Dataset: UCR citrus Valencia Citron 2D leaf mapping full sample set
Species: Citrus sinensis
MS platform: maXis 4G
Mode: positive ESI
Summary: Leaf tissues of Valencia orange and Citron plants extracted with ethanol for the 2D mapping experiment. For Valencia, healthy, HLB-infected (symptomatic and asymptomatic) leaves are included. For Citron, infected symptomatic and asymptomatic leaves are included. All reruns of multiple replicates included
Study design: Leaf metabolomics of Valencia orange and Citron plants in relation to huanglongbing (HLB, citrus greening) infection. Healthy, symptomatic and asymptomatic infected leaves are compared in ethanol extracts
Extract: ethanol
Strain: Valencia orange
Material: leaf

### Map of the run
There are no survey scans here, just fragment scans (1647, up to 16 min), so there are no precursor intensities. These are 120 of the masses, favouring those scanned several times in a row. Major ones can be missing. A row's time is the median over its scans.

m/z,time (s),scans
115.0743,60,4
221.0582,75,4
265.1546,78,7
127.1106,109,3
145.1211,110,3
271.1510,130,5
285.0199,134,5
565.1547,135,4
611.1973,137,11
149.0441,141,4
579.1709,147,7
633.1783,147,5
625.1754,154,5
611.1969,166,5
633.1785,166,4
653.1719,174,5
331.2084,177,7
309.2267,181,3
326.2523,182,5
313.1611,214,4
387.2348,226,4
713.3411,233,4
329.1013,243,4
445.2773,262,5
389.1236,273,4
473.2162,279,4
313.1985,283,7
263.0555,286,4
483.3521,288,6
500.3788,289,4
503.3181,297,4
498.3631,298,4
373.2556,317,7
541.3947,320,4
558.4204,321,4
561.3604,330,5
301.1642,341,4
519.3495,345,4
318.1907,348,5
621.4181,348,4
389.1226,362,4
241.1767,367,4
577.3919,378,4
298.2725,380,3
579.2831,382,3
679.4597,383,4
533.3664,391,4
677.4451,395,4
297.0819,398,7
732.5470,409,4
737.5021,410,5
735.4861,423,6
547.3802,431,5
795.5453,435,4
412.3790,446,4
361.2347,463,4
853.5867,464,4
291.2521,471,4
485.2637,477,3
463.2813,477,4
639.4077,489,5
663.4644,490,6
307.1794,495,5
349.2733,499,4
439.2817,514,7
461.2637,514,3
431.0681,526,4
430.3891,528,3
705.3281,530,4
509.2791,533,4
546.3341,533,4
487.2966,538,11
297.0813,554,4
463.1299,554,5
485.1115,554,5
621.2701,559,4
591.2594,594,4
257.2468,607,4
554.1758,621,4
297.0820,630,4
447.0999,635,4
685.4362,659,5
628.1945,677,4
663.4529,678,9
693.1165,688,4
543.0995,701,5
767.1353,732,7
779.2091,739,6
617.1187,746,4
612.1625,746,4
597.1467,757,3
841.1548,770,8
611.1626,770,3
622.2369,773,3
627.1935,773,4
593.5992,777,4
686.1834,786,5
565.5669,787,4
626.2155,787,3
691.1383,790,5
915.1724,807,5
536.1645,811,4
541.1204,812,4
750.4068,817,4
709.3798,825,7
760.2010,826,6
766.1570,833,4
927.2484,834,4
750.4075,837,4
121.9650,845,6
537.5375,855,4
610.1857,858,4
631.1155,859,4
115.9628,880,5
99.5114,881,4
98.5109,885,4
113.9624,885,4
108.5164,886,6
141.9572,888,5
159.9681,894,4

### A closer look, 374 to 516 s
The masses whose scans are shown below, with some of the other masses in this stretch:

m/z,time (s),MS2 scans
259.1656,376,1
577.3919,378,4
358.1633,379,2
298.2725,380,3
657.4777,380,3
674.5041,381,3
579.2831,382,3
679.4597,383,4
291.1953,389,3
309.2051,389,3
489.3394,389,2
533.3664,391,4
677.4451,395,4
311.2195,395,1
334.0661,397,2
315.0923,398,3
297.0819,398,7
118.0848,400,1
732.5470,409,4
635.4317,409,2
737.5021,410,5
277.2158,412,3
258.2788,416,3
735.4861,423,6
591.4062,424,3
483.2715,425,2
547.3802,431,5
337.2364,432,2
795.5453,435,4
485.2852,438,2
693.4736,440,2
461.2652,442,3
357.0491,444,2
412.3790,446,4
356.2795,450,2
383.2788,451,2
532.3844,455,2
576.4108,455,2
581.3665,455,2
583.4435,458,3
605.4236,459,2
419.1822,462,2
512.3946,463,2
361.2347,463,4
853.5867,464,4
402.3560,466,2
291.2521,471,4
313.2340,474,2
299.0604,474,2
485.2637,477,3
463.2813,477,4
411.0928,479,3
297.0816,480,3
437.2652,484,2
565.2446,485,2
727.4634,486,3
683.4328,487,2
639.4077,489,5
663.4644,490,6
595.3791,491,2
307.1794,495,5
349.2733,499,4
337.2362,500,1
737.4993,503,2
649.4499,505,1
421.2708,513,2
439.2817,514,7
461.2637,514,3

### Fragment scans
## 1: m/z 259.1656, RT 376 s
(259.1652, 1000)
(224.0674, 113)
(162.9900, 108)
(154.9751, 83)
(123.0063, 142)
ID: Ion formula probably C12H23N2O4+.

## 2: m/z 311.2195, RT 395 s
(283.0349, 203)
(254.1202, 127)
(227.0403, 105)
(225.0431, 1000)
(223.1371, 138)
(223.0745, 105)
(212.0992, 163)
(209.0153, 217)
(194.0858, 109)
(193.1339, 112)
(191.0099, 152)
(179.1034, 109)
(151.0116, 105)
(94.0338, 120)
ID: Formula: undetermined. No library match.

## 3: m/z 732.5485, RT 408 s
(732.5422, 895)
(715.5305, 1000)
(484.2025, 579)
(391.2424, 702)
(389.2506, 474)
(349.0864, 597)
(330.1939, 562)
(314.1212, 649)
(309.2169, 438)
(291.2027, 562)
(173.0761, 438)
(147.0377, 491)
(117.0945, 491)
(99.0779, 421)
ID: Ion formula probably C36H78NO13+. Another ion of the same compound would help confirm this.

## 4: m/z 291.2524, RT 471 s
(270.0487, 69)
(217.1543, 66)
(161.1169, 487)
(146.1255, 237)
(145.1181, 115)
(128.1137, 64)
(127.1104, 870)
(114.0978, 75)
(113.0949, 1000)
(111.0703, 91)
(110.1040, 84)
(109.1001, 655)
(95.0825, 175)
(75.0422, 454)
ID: Tentatively Luperox 101, CC(C)(C)OOC(C)(C)CCC(C)(C)OOC(C)(C)C (C16H34O4, [M+H]+). This scan alone may not settle the call.
Ranked candidates for C16H34O4 [M+H]+: Luperox 101, CC(C)(C)OOC(C)(C)CCC(C)(C)OOC(C)(C)C, p=0.61; none of these, p=0.39
Peaks: 161.1169 C8H17O3+ loss of C8H18O; 127.1104 C8H15O+; 113.0949 C7H13O+; 109.1001 C8H13+

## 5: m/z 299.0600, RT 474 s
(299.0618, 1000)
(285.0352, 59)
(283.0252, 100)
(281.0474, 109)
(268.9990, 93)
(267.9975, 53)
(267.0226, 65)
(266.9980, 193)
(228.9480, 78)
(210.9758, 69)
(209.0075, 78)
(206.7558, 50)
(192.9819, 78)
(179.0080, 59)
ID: Ion formula probably C20H12OP+. Possibly formed in the source.

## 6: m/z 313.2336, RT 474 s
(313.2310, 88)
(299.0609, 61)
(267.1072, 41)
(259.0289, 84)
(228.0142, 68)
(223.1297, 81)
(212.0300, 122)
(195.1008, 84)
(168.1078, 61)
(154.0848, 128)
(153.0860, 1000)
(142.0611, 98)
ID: Appears at about the same time as scan 4, and together they fit one molecule, C16H34O4, as [M+H]+ there and [M+Na]+ here. The ion is then C16H34NaO4+.

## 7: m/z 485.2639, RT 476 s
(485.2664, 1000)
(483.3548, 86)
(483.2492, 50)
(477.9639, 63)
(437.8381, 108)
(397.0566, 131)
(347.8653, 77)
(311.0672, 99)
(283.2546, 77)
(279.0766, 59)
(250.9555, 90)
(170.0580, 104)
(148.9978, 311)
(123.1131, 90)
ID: Ion formula probably C23H43NaO7P+. This scan alone may not settle the call.

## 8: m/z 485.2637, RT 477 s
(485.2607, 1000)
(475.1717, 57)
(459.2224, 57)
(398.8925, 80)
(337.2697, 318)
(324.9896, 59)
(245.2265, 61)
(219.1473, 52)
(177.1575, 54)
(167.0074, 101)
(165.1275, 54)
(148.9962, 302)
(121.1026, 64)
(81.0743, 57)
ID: Tentatively CCCCCC=CCC=CCCCCCCCC(=O)OCC(O)COP(=O)(O)OCC or a related isomer (C23H43O7P, [M+Na]+).
Peaks: 485.2607 C23H43NaO7P+ precursor; 337.2697 C19H38NaO3+ loss of C4H5O4P; 245.2265 C18H29+; 167.0074 C2H9NaO5P+; 165.1275 C11H17O+; 148.9962 C2H7NaO4P+

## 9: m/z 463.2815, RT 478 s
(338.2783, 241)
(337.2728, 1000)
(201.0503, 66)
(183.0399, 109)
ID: Appears at about the same time as scan 8, and together they fit one molecule, C23H43O7P, as [M+Na]+ there and [M+H]+ here. Tentatively CCCCCC=CCC=CCCCCCCCC(=O)OCC(O)COP(=O)(O)OCC or a related isomer (C23H43O7P, [M+H]+). Likely class: Glycerophospholipids.
Ranked candidates for C23H43O7P [M+H]+: CCCCCC=CCC=CCCCCCCCC(=O)OCC(O)COP(=O)(O)OCC, p=0.41; CCCCCC=CCC=CCCCCCCCC(=O)OC(CO)COP(=O)(O)OCC (in silico), p=0.05; none of these, p=0.54
Peaks: 337.2728 C21H37O3+ loss of C2H7O4P; 201.0503 C5H14O6P+; 183.0399 C5H12O5P+

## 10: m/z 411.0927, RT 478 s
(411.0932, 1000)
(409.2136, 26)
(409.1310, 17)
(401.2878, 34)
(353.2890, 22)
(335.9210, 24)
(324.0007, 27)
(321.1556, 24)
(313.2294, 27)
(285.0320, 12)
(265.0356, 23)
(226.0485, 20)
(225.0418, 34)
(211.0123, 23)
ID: Ion formula probably C22H16N2NaO5+. This scan alone may not settle the call.

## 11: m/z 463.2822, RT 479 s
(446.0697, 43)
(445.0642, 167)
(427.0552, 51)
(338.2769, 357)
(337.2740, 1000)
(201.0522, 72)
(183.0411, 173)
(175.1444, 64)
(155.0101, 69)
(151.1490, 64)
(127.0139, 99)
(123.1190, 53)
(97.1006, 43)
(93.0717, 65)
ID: Elutes with scan 8, and the two masses fit one molecule, C23H43O7P, as [M+Na]+ there and [M+H]+ here. Tentatively CCCCCC=CCC=CCCCCCCCC(=O)OCC(O)COP(=O)(O)OCC or a related isomer (C23H43O7P, [M+H]+). Likely class: Glycerophospholipids.
Peaks: 337.2740 C21H37O3+ loss of C2H7O4P; 201.0522 C5H14O6P+; 183.0411 C5H12O5P+; 155.0101 C3H8O5P+; 151.1490 C11H19+; 127.0139 C2H8O4P+; 97.1006 C7H13+

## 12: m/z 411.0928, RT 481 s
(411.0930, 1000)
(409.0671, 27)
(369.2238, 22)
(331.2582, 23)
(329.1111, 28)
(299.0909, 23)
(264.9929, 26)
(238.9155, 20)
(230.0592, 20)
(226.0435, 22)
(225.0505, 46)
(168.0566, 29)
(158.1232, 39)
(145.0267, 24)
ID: Ion formula probably C22H16N2NaO5+. This scan alone may not settle the call.

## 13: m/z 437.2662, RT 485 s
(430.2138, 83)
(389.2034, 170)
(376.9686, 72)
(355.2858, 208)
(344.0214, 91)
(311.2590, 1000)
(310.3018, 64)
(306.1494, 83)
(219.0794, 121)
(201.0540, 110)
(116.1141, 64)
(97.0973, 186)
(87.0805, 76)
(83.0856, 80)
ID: A weak lead: LPA 18:1, C21H41O7P, [M+H]+.
Peaks: 355.2858 C21H39O4+ loss of H3O3P; 311.2590 C19H35O3+ loss of C2H7O4P; 87.0805 C5H11O+; 83.0856 C6H11+

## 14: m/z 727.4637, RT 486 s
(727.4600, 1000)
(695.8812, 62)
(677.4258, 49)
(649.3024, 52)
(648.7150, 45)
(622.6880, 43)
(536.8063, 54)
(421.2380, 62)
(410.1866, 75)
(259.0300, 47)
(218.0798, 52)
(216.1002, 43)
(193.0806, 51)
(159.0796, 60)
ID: Ion formula probably C39H67O12+. This scan alone may not settle the call.

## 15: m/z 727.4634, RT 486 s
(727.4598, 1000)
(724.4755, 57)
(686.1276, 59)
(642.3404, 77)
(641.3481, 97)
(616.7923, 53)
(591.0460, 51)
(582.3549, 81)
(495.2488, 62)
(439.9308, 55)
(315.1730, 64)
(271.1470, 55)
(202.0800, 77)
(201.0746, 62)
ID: Ion formula probably C39H67O12+. This scan alone may not settle the call.

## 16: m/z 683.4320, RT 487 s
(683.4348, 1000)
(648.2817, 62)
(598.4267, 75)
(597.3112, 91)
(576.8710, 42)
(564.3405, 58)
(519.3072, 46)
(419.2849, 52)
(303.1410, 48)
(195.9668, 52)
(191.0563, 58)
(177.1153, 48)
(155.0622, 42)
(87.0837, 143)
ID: Ion formula probably C35H64NaO11+. Another ion of the same compound would help confirm this.

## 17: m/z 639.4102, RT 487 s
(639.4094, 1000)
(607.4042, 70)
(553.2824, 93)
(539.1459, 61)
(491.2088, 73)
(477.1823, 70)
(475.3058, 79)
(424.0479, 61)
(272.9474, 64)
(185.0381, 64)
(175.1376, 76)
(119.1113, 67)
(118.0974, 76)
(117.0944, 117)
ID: Ion formula probably C33H60NaO10+. This scan alone may not settle the call.

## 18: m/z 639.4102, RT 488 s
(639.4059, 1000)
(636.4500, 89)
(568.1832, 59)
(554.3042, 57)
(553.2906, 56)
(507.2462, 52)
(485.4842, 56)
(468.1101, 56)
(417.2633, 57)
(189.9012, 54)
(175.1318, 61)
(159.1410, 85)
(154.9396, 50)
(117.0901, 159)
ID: Ion formula probably C33H60NaO10+. This scan alone may not settle the call.

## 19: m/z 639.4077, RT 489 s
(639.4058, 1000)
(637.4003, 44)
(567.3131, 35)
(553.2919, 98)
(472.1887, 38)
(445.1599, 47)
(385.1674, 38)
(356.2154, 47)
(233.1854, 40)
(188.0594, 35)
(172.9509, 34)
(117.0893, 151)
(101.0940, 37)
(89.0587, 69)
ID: Ion formula probably C33H60NaO10+. This scan alone may not settle the call.

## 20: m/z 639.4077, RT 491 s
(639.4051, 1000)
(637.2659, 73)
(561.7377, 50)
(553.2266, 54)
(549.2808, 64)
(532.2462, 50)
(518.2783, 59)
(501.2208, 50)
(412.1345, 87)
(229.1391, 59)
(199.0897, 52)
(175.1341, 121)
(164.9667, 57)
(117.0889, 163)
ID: Ion formula probably C33H60NaO10+. This scan alone may not settle the call.

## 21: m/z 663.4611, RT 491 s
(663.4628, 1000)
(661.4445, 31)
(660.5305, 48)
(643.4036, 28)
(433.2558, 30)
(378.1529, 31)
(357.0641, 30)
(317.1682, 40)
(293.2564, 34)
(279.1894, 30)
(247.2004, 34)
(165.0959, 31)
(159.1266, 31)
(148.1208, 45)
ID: Ion formula probably C35H65O11+. The selected precursor is its M+2 isotope peak.

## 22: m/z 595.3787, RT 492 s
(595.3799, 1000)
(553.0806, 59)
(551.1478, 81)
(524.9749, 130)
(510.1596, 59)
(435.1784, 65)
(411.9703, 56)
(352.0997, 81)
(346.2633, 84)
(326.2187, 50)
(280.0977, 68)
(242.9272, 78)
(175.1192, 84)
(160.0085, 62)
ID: Ion formula probably C31H56NaO9+. Another ion of the same compound would help confirm this.

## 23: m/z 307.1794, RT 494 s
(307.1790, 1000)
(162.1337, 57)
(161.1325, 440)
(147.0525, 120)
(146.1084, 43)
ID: The ion is C20H23N2O+. This scan alone may not settle the call.
Peaks: 307.1790 C20H23N2O+ precursor; 161.1325 C12H17+ loss of C8H6N2O

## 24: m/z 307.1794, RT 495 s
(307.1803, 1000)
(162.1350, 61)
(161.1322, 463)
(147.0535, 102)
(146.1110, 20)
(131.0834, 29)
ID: The ion is C20H23N2O+. This scan alone may not settle the call.
Peaks: 307.1803 C20H23N2O+ precursor; 161.1322 C12H17+ loss of C8H6N2O; 147.0535 C8H7N2O+ loss of C12H16

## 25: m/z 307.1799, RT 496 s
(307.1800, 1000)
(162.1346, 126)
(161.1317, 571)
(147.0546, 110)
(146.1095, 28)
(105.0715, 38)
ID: The ion is C20H23N2O+. This scan alone may not settle the call.
Peaks: 307.1800 C20H23N2O+ precursor; 161.1317 C12H17+ loss of C8H6N2O; 147.0546 C8H7N2O+ loss of C12H16

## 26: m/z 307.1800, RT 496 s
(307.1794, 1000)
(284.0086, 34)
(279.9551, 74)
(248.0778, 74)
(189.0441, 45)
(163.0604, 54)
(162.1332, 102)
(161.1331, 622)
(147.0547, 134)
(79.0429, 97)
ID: The ion is C20H23N2O+. This scan alone may not settle the call.
Peaks: 307.1794 C20H23N2O+ precursor; 161.1331 C12H17+ loss of C8H6N2O; 147.0547 C8H7N2O+ loss of C12H16

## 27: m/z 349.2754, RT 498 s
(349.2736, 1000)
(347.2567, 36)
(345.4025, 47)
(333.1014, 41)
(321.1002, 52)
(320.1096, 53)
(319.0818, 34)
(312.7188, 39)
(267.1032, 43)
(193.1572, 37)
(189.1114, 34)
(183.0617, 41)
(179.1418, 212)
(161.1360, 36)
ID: The ion is C22H37O3+. This scan alone may not settle the call.

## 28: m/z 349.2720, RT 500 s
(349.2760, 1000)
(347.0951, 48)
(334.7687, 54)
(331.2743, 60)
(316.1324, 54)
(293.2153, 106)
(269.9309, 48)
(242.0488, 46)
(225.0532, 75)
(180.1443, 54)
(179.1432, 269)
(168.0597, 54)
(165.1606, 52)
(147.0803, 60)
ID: The ion is C22H37O3+. This scan alone may not settle the call.

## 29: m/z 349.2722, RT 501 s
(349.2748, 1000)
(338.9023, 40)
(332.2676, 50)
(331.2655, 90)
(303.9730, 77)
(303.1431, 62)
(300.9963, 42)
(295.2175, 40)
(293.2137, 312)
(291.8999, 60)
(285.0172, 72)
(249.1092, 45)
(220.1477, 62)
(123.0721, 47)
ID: The ion is C22H37O3+. This scan alone may not settle the call.

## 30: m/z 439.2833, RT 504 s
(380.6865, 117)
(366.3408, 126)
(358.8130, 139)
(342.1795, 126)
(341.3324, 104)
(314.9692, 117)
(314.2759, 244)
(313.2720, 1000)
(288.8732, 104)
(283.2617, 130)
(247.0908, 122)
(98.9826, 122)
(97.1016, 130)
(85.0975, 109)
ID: Tentatively CCCCCCCCCCCCCCCC(=O)OCC(O)COP(=O)(O)OCC or a related isomer (C21H43O7P, [M+H]+). Likely class: Glycerophospholipids.
Peaks: 313.2720 C19H37O3+ loss of C2H7O4P; 283.2617 C18H35O2+ loss of C3H9O5P; 98.9826 H4O4P+; 97.1016 C7H13+

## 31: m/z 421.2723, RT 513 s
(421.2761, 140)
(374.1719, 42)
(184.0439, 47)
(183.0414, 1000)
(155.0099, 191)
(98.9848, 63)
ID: Comes out with scan 30, and together they fit one molecule, C21H43O7P, as [M+H]+ there and [M+H-H2O]+ here. That would make the ion C21H42O6P+.
Peaks: 183.0414 C5H12O5P+; 155.0099 C3H8O5P+; 98.9848 H4O4P+

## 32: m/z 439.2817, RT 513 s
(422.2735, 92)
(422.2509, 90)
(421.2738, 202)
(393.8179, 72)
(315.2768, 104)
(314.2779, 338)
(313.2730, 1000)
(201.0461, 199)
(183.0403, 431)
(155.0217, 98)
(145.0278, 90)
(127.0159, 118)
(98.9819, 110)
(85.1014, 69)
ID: Tentatively CCCCCCCCCCCCCCCC(=O)OCC(O)COP(=O)(O)OCC or a related isomer (C21H43O7P, [M+H]+). Likely class: Glycerophospholipids.
Peaks: 313.2730 C19H37O3+ loss of C2H7O4P; 183.0403 C5H12O5P+; 145.0278 C9H5O2+; 127.0159 C2H8O4P+; 85.1014 C6H13+

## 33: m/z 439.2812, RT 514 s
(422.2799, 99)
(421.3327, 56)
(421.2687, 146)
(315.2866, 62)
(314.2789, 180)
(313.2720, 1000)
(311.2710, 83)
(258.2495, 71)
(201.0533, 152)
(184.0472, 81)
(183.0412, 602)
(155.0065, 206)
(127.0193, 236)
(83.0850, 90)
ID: Tentatively CCCCCCCCCCCCCCCC(=O)OCC(O)COP(=O)(O)OCC or a related isomer (C21H43O7P, [M+H]+). Likely class: Glycerophospholipids.
Peaks: 421.2687 C21H42O6P+ loss of H2O; 315.2866 C19H39O3+ loss of C2H5O4P; 313.2720 C19H37O3+ loss of C2H7O4P; 183.0412 C5H12O5P+; 83.0850 C6H11+

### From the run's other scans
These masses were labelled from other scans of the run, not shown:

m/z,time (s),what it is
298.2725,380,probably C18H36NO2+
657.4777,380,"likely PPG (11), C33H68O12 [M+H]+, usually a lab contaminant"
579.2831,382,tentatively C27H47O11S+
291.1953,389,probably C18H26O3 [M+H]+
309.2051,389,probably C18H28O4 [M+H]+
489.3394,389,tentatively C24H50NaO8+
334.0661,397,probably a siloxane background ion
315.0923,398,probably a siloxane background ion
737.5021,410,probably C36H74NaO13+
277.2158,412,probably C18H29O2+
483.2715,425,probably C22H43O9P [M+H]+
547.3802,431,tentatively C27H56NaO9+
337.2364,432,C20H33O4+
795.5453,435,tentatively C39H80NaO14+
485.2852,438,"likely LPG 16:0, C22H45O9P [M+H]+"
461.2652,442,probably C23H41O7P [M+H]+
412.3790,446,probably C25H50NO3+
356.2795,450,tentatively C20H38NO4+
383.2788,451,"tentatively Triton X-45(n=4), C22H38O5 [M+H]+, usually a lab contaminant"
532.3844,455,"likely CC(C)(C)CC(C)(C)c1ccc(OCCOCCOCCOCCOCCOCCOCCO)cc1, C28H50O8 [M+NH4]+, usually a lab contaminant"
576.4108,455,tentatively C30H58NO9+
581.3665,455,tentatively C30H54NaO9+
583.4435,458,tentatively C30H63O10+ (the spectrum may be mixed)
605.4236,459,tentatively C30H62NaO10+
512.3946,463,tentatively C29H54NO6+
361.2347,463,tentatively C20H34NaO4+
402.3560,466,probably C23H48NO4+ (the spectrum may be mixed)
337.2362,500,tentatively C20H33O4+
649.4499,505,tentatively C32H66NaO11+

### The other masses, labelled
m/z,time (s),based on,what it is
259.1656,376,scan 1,tentatively C12H23N2O4+
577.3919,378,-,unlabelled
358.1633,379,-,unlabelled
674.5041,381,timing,"probably [M+NH4]+ of the molecule that gives 657.4777 (likely PPG (11)), usually a lab contaminant"
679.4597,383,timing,"probably [M+Na]+ of the molecule that gives 657.4777 (likely PPG (11)), usually a lab contaminant"
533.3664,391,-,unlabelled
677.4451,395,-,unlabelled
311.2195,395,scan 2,unlabelled
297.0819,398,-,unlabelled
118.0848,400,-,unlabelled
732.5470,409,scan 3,tentatively C36H78NO13+
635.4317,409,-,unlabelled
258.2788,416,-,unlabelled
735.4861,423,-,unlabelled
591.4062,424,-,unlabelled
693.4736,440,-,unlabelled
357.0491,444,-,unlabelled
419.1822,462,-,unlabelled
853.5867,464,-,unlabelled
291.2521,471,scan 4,"tentatively Luperox 101, C16H34O4 [M+H]+, usually a lab contaminant"
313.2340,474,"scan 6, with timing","probably [M+Na]+ of the molecule that gives 291.2521 (tentatively Luperox 101), usually a lab contaminant"
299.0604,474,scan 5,tentatively C20H12OP+
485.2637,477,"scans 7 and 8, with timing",probably [M+Na]+ of the molecule that gives 463.2813 (tentatively CCCCCC=CCC=CCCCCCCCC(=O)OCC(O)COP(=O)(O)OCC or an isomer)
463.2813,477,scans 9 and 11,"tentatively CCCCCC=CCC=CCCCCCCCC(=O)OCC(O)COP(=O)(O)OCC or an isomer, C23H43O7P [M+H]+"
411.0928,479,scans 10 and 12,tentatively C22H16N2NaO5+
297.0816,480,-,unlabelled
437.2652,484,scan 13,"tentatively LPA 18:1, C21H41O7P [M+H]+"
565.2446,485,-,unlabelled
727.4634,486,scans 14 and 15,tentatively C39H67O12+
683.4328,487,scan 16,tentatively C35H64NaO11+
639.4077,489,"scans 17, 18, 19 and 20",tentatively C33H60NaO10+
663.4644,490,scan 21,perhaps an isotope peak of C35H65O11+
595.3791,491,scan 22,tentatively C31H56NaO9+
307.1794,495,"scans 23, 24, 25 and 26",probably C20H23N2O+
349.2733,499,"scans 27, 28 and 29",probably C22H37O3+
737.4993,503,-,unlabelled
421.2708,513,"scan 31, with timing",probably [M+H-H2O]+ of the molecule that gives 439.2817 (tentatively CCCCCCCCCCCCCCCC(=O)OCC(O)COP(=O)(O)OCC or an isomer)
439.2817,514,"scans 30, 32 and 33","tentatively CCCCCCCCCCCCCCCC(=O)OCC(O)COP(=O)(O)OCC or an isomer, C21H43O7P [M+H]+"
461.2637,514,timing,probably [M+Na]+ of the molecule that gives 439.2817 (tentatively CCCCCCCCCCCCCCCC(=O)OCC(O)COP(=O)(O)OCC or an isomer)

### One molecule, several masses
- At 380 s, 3 masses probably come from one molecule, likely PPG (11) (C33H68O12), usually a lab contaminant: 657.4777 [M+H]+, 679.4597 [M+Na]+ and 674.5041 [M+NH4]+.
- At 471 s, 2 masses probably come from one molecule, tentatively Luperox 101 (C16H34O4), usually a lab contaminant: 291.2521 [M+H]+ and 313.2340 [M+Na]+.
- At 477 s, 2 masses probably come from one molecule, tentatively CCCCCC=CCC=CCCCCCCCC(=O)OCC(O)COP(=O)(O)OCC or an isomer (C23H43O7P): 463.2813 [M+H]+ and 485.2637 [M+Na]+.
- At 514 s, 3 masses probably come from one molecule, tentatively CCCCCCCCCCCCCCCC(=O)OCC(O)COP(=O)(O)OCC or an isomer (C21H43O7P): 439.2817 [M+H]+, 461.2637 [M+Na]+ and 421.2708 [M+H-H2O]+.